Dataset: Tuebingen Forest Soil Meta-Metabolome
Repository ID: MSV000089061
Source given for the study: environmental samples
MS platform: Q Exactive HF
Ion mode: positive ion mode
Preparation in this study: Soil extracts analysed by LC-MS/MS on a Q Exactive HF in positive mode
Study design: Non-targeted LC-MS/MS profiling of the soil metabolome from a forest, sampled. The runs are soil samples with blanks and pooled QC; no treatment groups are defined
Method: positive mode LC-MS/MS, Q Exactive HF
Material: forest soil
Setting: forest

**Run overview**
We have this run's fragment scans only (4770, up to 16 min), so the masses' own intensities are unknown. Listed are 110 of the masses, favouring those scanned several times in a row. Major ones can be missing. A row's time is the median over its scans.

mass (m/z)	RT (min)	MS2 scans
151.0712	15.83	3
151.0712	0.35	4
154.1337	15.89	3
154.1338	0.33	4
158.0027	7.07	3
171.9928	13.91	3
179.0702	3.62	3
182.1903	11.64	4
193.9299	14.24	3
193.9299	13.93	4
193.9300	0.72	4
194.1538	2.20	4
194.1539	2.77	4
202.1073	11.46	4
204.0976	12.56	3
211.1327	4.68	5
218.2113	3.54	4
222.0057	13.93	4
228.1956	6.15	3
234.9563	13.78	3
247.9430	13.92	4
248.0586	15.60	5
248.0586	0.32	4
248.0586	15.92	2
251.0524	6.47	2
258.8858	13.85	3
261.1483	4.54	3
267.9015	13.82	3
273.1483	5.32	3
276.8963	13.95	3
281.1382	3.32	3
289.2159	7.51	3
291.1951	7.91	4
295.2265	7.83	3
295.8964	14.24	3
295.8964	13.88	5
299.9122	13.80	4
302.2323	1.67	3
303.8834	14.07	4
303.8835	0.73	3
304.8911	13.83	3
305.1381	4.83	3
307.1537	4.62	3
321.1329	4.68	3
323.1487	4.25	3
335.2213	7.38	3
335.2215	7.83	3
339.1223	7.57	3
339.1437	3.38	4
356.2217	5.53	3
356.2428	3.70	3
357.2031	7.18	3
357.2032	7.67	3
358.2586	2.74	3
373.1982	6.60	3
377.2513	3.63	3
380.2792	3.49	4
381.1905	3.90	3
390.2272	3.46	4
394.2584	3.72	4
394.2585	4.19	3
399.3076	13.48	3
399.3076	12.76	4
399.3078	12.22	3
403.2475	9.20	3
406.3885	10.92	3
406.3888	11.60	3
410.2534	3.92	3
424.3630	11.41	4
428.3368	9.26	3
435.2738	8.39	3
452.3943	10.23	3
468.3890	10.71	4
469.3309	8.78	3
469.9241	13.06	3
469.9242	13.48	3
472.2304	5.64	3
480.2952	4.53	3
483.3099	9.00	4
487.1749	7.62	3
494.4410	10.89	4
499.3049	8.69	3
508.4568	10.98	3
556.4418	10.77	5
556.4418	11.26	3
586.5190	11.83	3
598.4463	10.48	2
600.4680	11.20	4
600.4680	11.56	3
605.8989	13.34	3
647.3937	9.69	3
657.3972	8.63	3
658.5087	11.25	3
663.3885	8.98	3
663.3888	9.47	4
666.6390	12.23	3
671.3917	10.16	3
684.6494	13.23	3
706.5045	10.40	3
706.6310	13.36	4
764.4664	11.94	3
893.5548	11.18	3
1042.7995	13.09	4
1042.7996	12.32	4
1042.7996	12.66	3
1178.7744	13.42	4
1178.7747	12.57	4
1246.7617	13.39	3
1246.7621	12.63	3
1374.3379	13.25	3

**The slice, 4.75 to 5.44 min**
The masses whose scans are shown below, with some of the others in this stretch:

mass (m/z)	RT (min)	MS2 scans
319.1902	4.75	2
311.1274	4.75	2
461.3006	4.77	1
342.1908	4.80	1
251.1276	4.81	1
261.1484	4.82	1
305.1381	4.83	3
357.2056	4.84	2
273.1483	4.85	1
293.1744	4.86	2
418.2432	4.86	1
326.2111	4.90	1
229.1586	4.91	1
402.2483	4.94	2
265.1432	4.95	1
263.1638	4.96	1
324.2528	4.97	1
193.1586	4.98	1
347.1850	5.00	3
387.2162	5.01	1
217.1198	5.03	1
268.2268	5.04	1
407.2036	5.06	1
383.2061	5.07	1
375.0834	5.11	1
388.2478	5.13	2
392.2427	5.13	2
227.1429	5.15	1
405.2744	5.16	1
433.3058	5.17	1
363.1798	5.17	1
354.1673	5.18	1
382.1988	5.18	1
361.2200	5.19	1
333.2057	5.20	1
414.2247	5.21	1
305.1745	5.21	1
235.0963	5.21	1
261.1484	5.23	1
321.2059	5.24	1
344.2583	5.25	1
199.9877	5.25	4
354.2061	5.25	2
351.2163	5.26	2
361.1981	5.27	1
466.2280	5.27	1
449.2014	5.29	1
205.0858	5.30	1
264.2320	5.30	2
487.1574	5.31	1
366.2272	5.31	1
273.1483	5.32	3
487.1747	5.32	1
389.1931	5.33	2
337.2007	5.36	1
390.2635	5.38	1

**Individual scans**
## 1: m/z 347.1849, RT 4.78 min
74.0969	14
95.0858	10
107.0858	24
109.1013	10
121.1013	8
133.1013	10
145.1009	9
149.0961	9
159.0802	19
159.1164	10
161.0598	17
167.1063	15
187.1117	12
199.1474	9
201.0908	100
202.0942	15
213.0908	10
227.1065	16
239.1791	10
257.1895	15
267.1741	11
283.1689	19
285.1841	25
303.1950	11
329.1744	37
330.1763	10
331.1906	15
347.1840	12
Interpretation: Ion formula C20H27O5+; adduct and structure open. Confidence 1.00.
Peak assignments:
  95.0858: C7H11+
  107.0858: C8H11+
  109.1013: C8H13+
  159.0802: C11H11O+
  161.0598: C10H9O2+
  167.1063: C10H15O2+
  187.1117: C13H15O+
  199.1474: C15H19+
  201.0908: C13H13O2+
  213.0908: C14H13O2+
  227.1065: C15H15O2+
  239.1791: C18H23+
  257.1895: C18H25O+
  267.1741: C19H23O+
  283.1689: C19H23O2+
  285.1841: C19H25O2+
  303.1950: C19H27O3+
  329.1744: C20H25O4+
  347.1840: C20H27O5+ precursor

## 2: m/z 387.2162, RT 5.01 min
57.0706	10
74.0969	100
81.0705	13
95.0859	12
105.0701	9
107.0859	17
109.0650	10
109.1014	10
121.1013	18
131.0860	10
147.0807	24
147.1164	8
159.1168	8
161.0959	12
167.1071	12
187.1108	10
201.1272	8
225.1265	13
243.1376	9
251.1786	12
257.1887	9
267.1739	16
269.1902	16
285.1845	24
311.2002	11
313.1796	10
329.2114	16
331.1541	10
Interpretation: Ion formula probably C23H31O5+. Confidence 0.84.
Peak assignments:
  57.0706: C4H9+
  81.0705: C6H9+
  95.0859: C7H11+
  105.0701: C8H9+
  107.0859: C8H11+
  109.0650: C7H9O+
  109.1014: C8H13+
  147.0807: C10H11O+
  161.0959: C11H13O+
  167.1071: C10H15O2+
  201.1272: C14H17O+
  225.1265: C16H17O+
  243.1376: C16H19O2+
  251.1786: C19H23+
  267.1739: C19H23O+
  269.1902: C19H25O+
  285.1845: C19H25O2+
  311.2002: C21H27O2+
  313.1796: C20H25O3+
  329.2114: C21H29O3+
  331.1541: C19H23O5+

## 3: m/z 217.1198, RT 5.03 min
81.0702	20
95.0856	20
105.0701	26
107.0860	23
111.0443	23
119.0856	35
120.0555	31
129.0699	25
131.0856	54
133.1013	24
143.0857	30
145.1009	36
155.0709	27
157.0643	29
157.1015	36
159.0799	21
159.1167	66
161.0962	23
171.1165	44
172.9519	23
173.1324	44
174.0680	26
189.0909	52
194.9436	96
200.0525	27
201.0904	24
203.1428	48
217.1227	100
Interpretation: Low-mass fragments fit 143.0857 C11H11+, 120.0555 C6H6N3+, 119.0856 C9H11+, 111.0443 C6H7O2+, 107.0860 C8H11+, 105.0701 C8H9+, 95.0856 C7H11+, 81.0702 C6H9+. No formula scored well. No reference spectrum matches.

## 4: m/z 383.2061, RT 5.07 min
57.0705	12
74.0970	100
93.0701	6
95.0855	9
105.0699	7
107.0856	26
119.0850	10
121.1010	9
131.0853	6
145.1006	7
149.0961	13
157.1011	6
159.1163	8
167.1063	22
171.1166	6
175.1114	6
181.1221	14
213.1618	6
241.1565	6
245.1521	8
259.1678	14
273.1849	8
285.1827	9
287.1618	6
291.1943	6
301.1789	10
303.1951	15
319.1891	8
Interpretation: Ion formula C20H31O7+; adduct and structure open. Another ion of the same compound would help confirm this.

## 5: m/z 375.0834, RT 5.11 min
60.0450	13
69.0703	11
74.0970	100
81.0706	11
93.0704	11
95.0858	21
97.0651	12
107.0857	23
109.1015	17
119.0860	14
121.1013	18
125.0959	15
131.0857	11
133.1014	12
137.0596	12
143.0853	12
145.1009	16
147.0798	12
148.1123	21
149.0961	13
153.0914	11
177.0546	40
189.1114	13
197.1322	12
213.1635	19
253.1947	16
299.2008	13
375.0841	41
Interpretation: Low-mass fragments fit 153.0914 C9H13O2+, 148.1123 C10H14N+, 143.0853 C11H11+, 125.0959 C8H13O+, 119.0860 C9H11+, 109.1015 C8H13+, 107.0857 C8H11+, 97.0651 C6H9O+, 95.0858 C7H11+, 93.0704 C7H9+, 69.0703 C5H9+. No formula scored well. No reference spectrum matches.

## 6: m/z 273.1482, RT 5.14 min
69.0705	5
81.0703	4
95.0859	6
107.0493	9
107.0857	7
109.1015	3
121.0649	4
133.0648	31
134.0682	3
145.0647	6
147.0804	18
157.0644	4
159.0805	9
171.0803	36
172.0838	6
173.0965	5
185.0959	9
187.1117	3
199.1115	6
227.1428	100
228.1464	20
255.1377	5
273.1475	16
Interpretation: Ion formula C17H21O3+; adduct and structure open. Confidence 1.00.
Peak assignments:
  69.0705: C5H9+
  81.0703: C6H9+
  95.0859: C7H11+
  107.0493: C7H7O+
  107.0857: C8H11+
  121.0649: C8H9O+
  133.0648: C9H9O+
  145.0647: C10H9O+
  147.0804: C10H11O+
  157.0644: C11H9O+
  159.0805: C11H11O+
  171.0803: C12H11O+
  173.0965: C12H13O+
  185.0959: C13H13O+
  199.1115: C14H15O+
  227.1428: C16H19O+
  255.1377: C17H19O2+
  273.1475: C17H21O3+ precursor

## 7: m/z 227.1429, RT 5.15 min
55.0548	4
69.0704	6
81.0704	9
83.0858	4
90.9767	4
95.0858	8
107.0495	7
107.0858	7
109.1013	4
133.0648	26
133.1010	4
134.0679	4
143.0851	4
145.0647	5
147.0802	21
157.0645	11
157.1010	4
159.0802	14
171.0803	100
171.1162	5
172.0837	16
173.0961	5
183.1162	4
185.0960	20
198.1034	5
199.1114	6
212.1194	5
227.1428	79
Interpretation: Ion formula C16H19O+; adduct and structure open. Confidence 1.00.
Peak assignments:
  69.0704: C5H9+
  81.0704: C6H9+
  83.0858: C6H11+
  95.0858: C7H11+
  107.0495: C7H7O+
  107.0858: C8H11+
  133.0648: C9H9O+
  145.0647: C10H9O+
  147.0802: C10H11O+
  157.0645: C11H9O+
  157.1010: C12H13+
  159.0802: C11H11O+
  171.0803: C12H11O+
  173.0961: C12H13O+
  183.1162: C14H15+
  185.0960: C13H13O+
  199.1114: C14H15O+
  227.1428: C16H19O+ precursor

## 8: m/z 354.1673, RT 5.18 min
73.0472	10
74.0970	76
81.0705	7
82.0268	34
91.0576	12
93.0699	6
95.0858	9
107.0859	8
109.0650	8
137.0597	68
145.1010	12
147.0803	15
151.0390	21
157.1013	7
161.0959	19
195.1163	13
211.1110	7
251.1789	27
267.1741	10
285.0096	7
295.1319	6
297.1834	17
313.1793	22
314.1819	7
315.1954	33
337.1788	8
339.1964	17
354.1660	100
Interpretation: Ion formula C19H25NNaO4+; adduct and structure open. Another ion of the same compound would help confirm this. Confidence 0.96.
Peak assignments:
  74.0970: C4H12N+
  81.0705: C6H9+
  82.0268: C2H5NNaO+
  93.0699: C7H9+
  95.0858: C7H11+
  107.0859: C8H11+
  109.0650: C7H9O+
  137.0597: C8H9O2+
  147.0803: C10H11O+
  151.0390: C8H7O3+
  157.1013: C12H13+
  161.0959: C11H13O+
  195.1163: C15H15+
  211.1110: C15H15O+
  267.1741: C19H23O+
  354.1660: C19H25NNaO4+ precursor

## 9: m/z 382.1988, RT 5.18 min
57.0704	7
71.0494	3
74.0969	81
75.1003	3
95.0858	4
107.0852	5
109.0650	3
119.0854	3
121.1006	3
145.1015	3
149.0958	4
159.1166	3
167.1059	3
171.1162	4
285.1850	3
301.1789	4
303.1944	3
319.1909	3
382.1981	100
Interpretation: Low-mass fragments fit 107.0852 C8H11+. No formula scored well. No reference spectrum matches.

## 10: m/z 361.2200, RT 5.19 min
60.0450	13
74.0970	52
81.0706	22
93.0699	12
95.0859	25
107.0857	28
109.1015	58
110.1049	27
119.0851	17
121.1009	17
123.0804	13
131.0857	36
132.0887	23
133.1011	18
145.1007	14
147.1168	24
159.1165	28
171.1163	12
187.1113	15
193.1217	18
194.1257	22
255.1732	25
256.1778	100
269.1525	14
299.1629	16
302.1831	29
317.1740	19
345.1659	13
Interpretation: Ion formula probably C21H30NO4+. The selected precursor is its M+1 isotope peak. Confidence 0.68.

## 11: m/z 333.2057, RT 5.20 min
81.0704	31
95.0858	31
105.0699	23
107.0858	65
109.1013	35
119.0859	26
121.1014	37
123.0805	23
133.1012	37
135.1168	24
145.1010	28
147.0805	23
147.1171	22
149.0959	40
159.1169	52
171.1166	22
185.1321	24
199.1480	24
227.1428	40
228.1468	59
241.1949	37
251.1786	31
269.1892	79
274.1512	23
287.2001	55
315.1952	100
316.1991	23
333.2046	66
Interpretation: Ion formula C20H29O4+; adduct and structure open. Confidence 1.00.
Peak assignments:
  81.0704: C6H9+
  95.0858: C7H11+
  105.0699: C8H9+
  107.0858: C8H11+
  109.1013: C8H13+
  119.0859: C9H11+
  123.0805: C8H11O+
  147.0805: C10H11O+
  185.1321: C14H17+
  199.1480: C15H19+
  227.1428: C16H19O+
  241.1949: C18H25+
  251.1786: C19H23+
  269.1892: C19H25O+
  287.2001: C19H27O2+
  315.1952: C20H27O3+
  333.2046: C20H29O4+ precursor

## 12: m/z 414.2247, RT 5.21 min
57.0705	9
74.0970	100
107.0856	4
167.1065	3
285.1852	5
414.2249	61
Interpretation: Ion formula C22H33NNaO5+; adduct and structure open. Another ion of the same compound would help confirm this. Confidence 0.98.
Peak assignments:
  57.0705: C4H9+
  74.0970: C4H12N+
  285.1852: C19H25O2+
  414.2249: C22H33NNaO5+ precursor

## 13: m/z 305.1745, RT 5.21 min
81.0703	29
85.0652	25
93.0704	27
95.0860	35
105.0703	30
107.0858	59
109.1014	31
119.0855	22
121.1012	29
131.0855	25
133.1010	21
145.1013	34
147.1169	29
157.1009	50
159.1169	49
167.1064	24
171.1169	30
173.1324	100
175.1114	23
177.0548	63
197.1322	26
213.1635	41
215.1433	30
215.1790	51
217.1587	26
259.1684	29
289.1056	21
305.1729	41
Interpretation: Ion formula C18H25O4+; adduct and structure open. Confidence 1.00.
Peak assignments:
  81.0703: C6H9+
  85.0652: C5H9O+
  93.0704: C7H9+
  95.0860: C7H11+
  105.0703: C8H9+
  107.0858: C8H11+
  109.1014: C8H13+
  119.0855: C9H11+
  157.1009: C12H13+
  167.1064: C10H15O2+
  175.1114: C12H15O+
  177.0548: C10H9O3+
  197.1322: C15H17+
  213.1635: C16H21+
  215.1433: C15H19O+
  215.1790: C16H23+
  217.1587: C15H21O+
  259.1684: C17H23O2+
  305.1729: C18H25O4+ precursor

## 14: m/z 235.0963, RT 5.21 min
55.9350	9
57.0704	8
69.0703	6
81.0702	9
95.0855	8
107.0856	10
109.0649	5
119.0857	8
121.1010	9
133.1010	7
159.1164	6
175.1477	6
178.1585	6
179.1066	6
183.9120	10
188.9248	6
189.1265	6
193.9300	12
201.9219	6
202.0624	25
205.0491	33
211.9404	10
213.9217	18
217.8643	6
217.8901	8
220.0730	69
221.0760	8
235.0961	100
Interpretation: C13H15O4+; most likely C13H14O4 as [M+H]+. No structure assigned. Confidence 0.95.
Peak assignments:
  57.0704: C4H9+
  69.0703: C5H9+
  81.0702: C6H9+
  95.0855: C7H11+
  107.0856: C8H11+
  109.0649: C7H9O+
  119.0857: C9H11+
  179.1066: C11H15O2+
  202.0624: C12H10O3+•
  205.0491: C11H9O4+
  220.0730: C12H12O4+•
  235.0961: C13H15O4+ precursor

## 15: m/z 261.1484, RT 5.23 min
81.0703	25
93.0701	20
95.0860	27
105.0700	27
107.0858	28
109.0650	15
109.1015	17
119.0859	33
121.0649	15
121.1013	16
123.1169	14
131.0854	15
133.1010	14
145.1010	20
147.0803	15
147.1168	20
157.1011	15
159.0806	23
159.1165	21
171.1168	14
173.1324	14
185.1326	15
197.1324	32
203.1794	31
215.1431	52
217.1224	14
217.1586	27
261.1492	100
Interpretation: C16H21O3+; most likely C16H20O3 as [M+H]+. No structure assigned. Confidence 0.78.
Peak assignments:
  81.0703: C6H9+
  93.0701: C7H9+
  95.0860: C7H11+
  105.0700: C8H9+
  107.0858: C8H11+
  109.0650: C7H9O+
  109.1015: C8H13+
  119.0859: C9H11+
  121.0649: C8H9O+
  123.1169: C9H15+
  147.0803: C10H11O+
  157.1011: C12H13+
  159.0806: C11H11O+
  185.1326: C14H17+
  197.1324: C15H17+
  215.1431: C15H19O+
  217.1224: C14H17O2+
  217.1586: C15H21O+
  261.1492: C16H21O3+ precursor

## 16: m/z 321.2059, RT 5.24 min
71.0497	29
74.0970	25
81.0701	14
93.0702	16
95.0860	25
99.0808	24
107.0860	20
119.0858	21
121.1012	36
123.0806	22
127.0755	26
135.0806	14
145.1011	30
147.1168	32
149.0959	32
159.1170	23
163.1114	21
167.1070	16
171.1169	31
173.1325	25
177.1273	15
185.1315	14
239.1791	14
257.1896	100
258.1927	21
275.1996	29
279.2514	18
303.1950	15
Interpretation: Ion formula C19H29O4+; adduct and structure open. Confidence 0.99.
Peak assignments:
  71.0497: C4H7O+
  81.0701: C6H9+
  93.0702: C7H9+
  95.0860: C7H11+
  99.0808: C6H11O+
  107.0860: C8H11+
  119.0858: C9H11+
  123.0806: C8H11O+
  127.0755: C7H11O2+
  135.0806: C9H11O+
  163.1114: C11H15O+
  167.1070: C10H15O2+
  177.1273: C12H17O+
  239.1791: C18H23+
  257.1896: C18H25O+
  303.1950: C19H27O3+

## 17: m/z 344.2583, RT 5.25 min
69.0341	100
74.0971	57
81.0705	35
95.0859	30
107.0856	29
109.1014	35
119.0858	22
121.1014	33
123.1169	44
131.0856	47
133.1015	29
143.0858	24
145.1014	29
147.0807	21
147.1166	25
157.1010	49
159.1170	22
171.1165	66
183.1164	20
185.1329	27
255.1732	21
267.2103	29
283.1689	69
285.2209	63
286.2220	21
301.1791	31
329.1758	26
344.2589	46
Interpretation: Ion formula probably C22H34NO2+. This spectrum alone may not be enough to confirm it. Confidence 0.62.
Peak assignments:
  69.0341: C4H5O+
  74.0971: C4H12N+
  81.0705: C6H9+
  95.0859: C7H11+
  107.0856: C8H11+
  109.1014: C8H13+
  119.0858: C9H11+
  123.1169: C9H15+
  143.0858: C11H11+
  147.0807: C10H11O+
  157.1010: C12H13+
  183.1164: C14H15+
  185.1329: C14H17+
  267.2103: C20H27+
  285.2209: C20H29O+
  344.2589: C22H34NO2+ precursor

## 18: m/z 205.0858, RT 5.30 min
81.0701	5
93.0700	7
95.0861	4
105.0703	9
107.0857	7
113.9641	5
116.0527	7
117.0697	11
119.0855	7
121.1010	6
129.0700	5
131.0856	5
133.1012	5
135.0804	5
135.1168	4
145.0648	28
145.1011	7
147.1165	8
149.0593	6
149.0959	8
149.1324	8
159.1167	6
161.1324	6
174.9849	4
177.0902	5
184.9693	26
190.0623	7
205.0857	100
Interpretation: Ion formula C12H13O3+; adduct and structure open. Confidence 1.00.
Peak assignments:
  81.0701: C6H9+
  93.0700: C7H9+
  105.0703: C8H9+
  107.0857: C8H11+
  117.0697: C9H9+
  119.0855: C9H11+
  129.0700: C10H9+
  135.0804: C9H11O+
  145.0648: C10H9O+
  149.0593: C9H9O2+
  177.0902: C11H13O2+
  190.0623: C11H10O3+•
  205.0857: C12H13O3+ precursor

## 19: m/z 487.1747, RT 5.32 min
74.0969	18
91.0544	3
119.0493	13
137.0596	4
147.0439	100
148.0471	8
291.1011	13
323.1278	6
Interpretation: C29H27O7+; most likely C29H26O7 as [M+H]+. No structure assigned. Confidence 0.81.
Peak assignments:
  119.0493: C8H7O+
  137.0596: C8H9O2+
  147.0439: C9H7O2+
  291.1011: C19H15O3+
  323.1278: C20H19O4+

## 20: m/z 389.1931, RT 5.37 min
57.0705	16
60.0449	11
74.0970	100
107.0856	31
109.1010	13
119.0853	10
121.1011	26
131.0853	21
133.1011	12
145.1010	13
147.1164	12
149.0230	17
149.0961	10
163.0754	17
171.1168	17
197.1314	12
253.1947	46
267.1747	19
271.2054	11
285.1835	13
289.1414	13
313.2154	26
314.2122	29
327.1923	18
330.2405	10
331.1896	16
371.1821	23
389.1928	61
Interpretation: C20H30NaO6+; most likely C20H30O6 as [M+Na]+. No structure assigned. Confidence 0.95.
Peak assignments:
  57.0705: C4H9+
  107.0856: C8H11+
  109.1010: C8H13+
  119.0853: C9H11+
  149.0230: C8H5O3+
  163.0754: C10H11O2+
  253.1947: C19H25+
  267.1747: C19H23O+
  271.2054: C19H27O+
  285.1835: C17H26NaO2+
  289.1414: C15H22NaO4+
  327.1923: C19H28NaO3+
  331.1896: C20H27O4+
  371.1821: C20H28NaO5+
  389.1928: C20H30NaO6+ precursor

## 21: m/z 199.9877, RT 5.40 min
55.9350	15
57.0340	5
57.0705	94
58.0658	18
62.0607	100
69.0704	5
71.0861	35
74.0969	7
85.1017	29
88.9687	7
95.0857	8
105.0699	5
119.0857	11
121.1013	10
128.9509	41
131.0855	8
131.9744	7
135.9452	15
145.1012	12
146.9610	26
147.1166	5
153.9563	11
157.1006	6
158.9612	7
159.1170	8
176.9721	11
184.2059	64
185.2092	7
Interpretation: Reads as inorganic or metal-containing ion. A better scan would help confirm this. Confidence 0.78.

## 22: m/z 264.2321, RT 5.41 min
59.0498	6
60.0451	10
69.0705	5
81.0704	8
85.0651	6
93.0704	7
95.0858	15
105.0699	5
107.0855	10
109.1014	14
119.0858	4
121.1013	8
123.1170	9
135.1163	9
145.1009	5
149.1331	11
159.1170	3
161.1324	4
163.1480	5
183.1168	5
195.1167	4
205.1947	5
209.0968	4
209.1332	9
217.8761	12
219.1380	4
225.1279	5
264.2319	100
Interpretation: C17H30NO+; most likely C17H29NO as [M+H]+. No structure assigned. Confidence 0.84.
Peak assignments:
  59.0498: C3H7O+
  60.0451: C2H6NO+
  69.0705: C5H9+
  81.0704: C6H9+
  85.0651: C5H9O+
  93.0704: C7H9+
  95.0858: C7H11+
  105.0699: C8H9+
  107.0855: C8H11+
  109.1014: C8H13+
  119.0858: C9H11+
  123.1170: C9H15+
  149.1331: C11H17+
  161.1324: C12H17+
  163.1480: C12H19+
  205.1947: C15H25+
  264.2319: C17H30NO+ precursor

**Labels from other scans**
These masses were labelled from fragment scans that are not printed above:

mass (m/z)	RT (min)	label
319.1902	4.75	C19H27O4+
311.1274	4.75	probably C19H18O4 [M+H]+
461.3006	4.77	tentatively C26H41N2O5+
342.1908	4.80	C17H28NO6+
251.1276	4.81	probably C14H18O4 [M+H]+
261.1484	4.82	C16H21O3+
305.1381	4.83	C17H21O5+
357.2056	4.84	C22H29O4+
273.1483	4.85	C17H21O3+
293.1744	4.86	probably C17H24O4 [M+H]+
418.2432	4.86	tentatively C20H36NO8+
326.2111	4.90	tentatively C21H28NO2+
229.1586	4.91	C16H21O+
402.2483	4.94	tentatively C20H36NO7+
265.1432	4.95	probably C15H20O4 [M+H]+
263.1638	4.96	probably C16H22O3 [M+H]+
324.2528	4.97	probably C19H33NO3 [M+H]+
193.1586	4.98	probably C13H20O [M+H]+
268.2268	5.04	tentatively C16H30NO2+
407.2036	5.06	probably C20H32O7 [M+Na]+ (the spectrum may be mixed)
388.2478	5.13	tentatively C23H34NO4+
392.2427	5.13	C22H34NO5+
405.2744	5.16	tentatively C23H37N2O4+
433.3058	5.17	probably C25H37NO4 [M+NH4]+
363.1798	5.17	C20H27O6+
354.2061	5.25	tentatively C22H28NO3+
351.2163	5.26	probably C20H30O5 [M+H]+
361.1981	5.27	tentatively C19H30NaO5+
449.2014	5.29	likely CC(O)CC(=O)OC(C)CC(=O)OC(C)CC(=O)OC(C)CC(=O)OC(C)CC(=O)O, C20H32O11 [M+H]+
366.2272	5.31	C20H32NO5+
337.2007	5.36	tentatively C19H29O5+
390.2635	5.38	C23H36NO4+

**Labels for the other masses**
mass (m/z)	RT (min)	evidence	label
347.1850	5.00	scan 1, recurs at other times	C20H27O5+ (perhaps background, or a peak's tail)
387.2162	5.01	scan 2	tentatively C23H31O5+
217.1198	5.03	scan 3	unlabelled
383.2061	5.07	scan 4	probably C20H31O7+
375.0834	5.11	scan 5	unlabelled
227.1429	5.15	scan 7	C16H19O+
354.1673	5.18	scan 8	probably C19H25NNaO4+
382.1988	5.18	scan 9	unlabelled
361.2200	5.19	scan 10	perhaps an isotope peak of C21H30NO4+
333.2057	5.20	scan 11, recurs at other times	C20H29O4+ (perhaps background, or a peak's tail)
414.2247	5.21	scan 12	probably C22H33NNaO5+
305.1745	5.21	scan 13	C18H25O4+
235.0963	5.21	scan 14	probably C13H14O4 [M+H]+
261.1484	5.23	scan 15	probably C16H20O3 [M+H]+
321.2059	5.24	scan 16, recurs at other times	C19H29O4+ (perhaps background, or a peak's tail)
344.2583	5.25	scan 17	tentatively C22H34NO2+
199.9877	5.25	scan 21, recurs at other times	probably an inorganic or metal-containing ion (perhaps background, or a peak's tail)
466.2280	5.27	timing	probably [M+NH4]+ of the molecule that gives 449.2014 (C20H32O11)
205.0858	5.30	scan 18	C12H13O3+
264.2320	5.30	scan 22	probably C17H29NO [M+H]+
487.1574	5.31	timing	probably [M+K]+ of the molecule that gives 449.2014 (C20H32O11)
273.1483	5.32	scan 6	C17H21O3+
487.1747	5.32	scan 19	probably C29H26O7 [M+H]+
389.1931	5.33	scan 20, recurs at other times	probably C20H30O6 [M+Na]+ (perhaps background, or a peak's tail)

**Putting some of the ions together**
- At 5.29 min, 3 masses probably come from one molecule, likely CC(O)CC(=O)OC(C)CC(=O)OC(C)CC(=O)OC(C)CC(=O)OC(C)CC(=O)O (C20H32O11): 449.2014 [M+H]+, 466.2280 [M+NH4]+ and 487.1574 [M+K]+.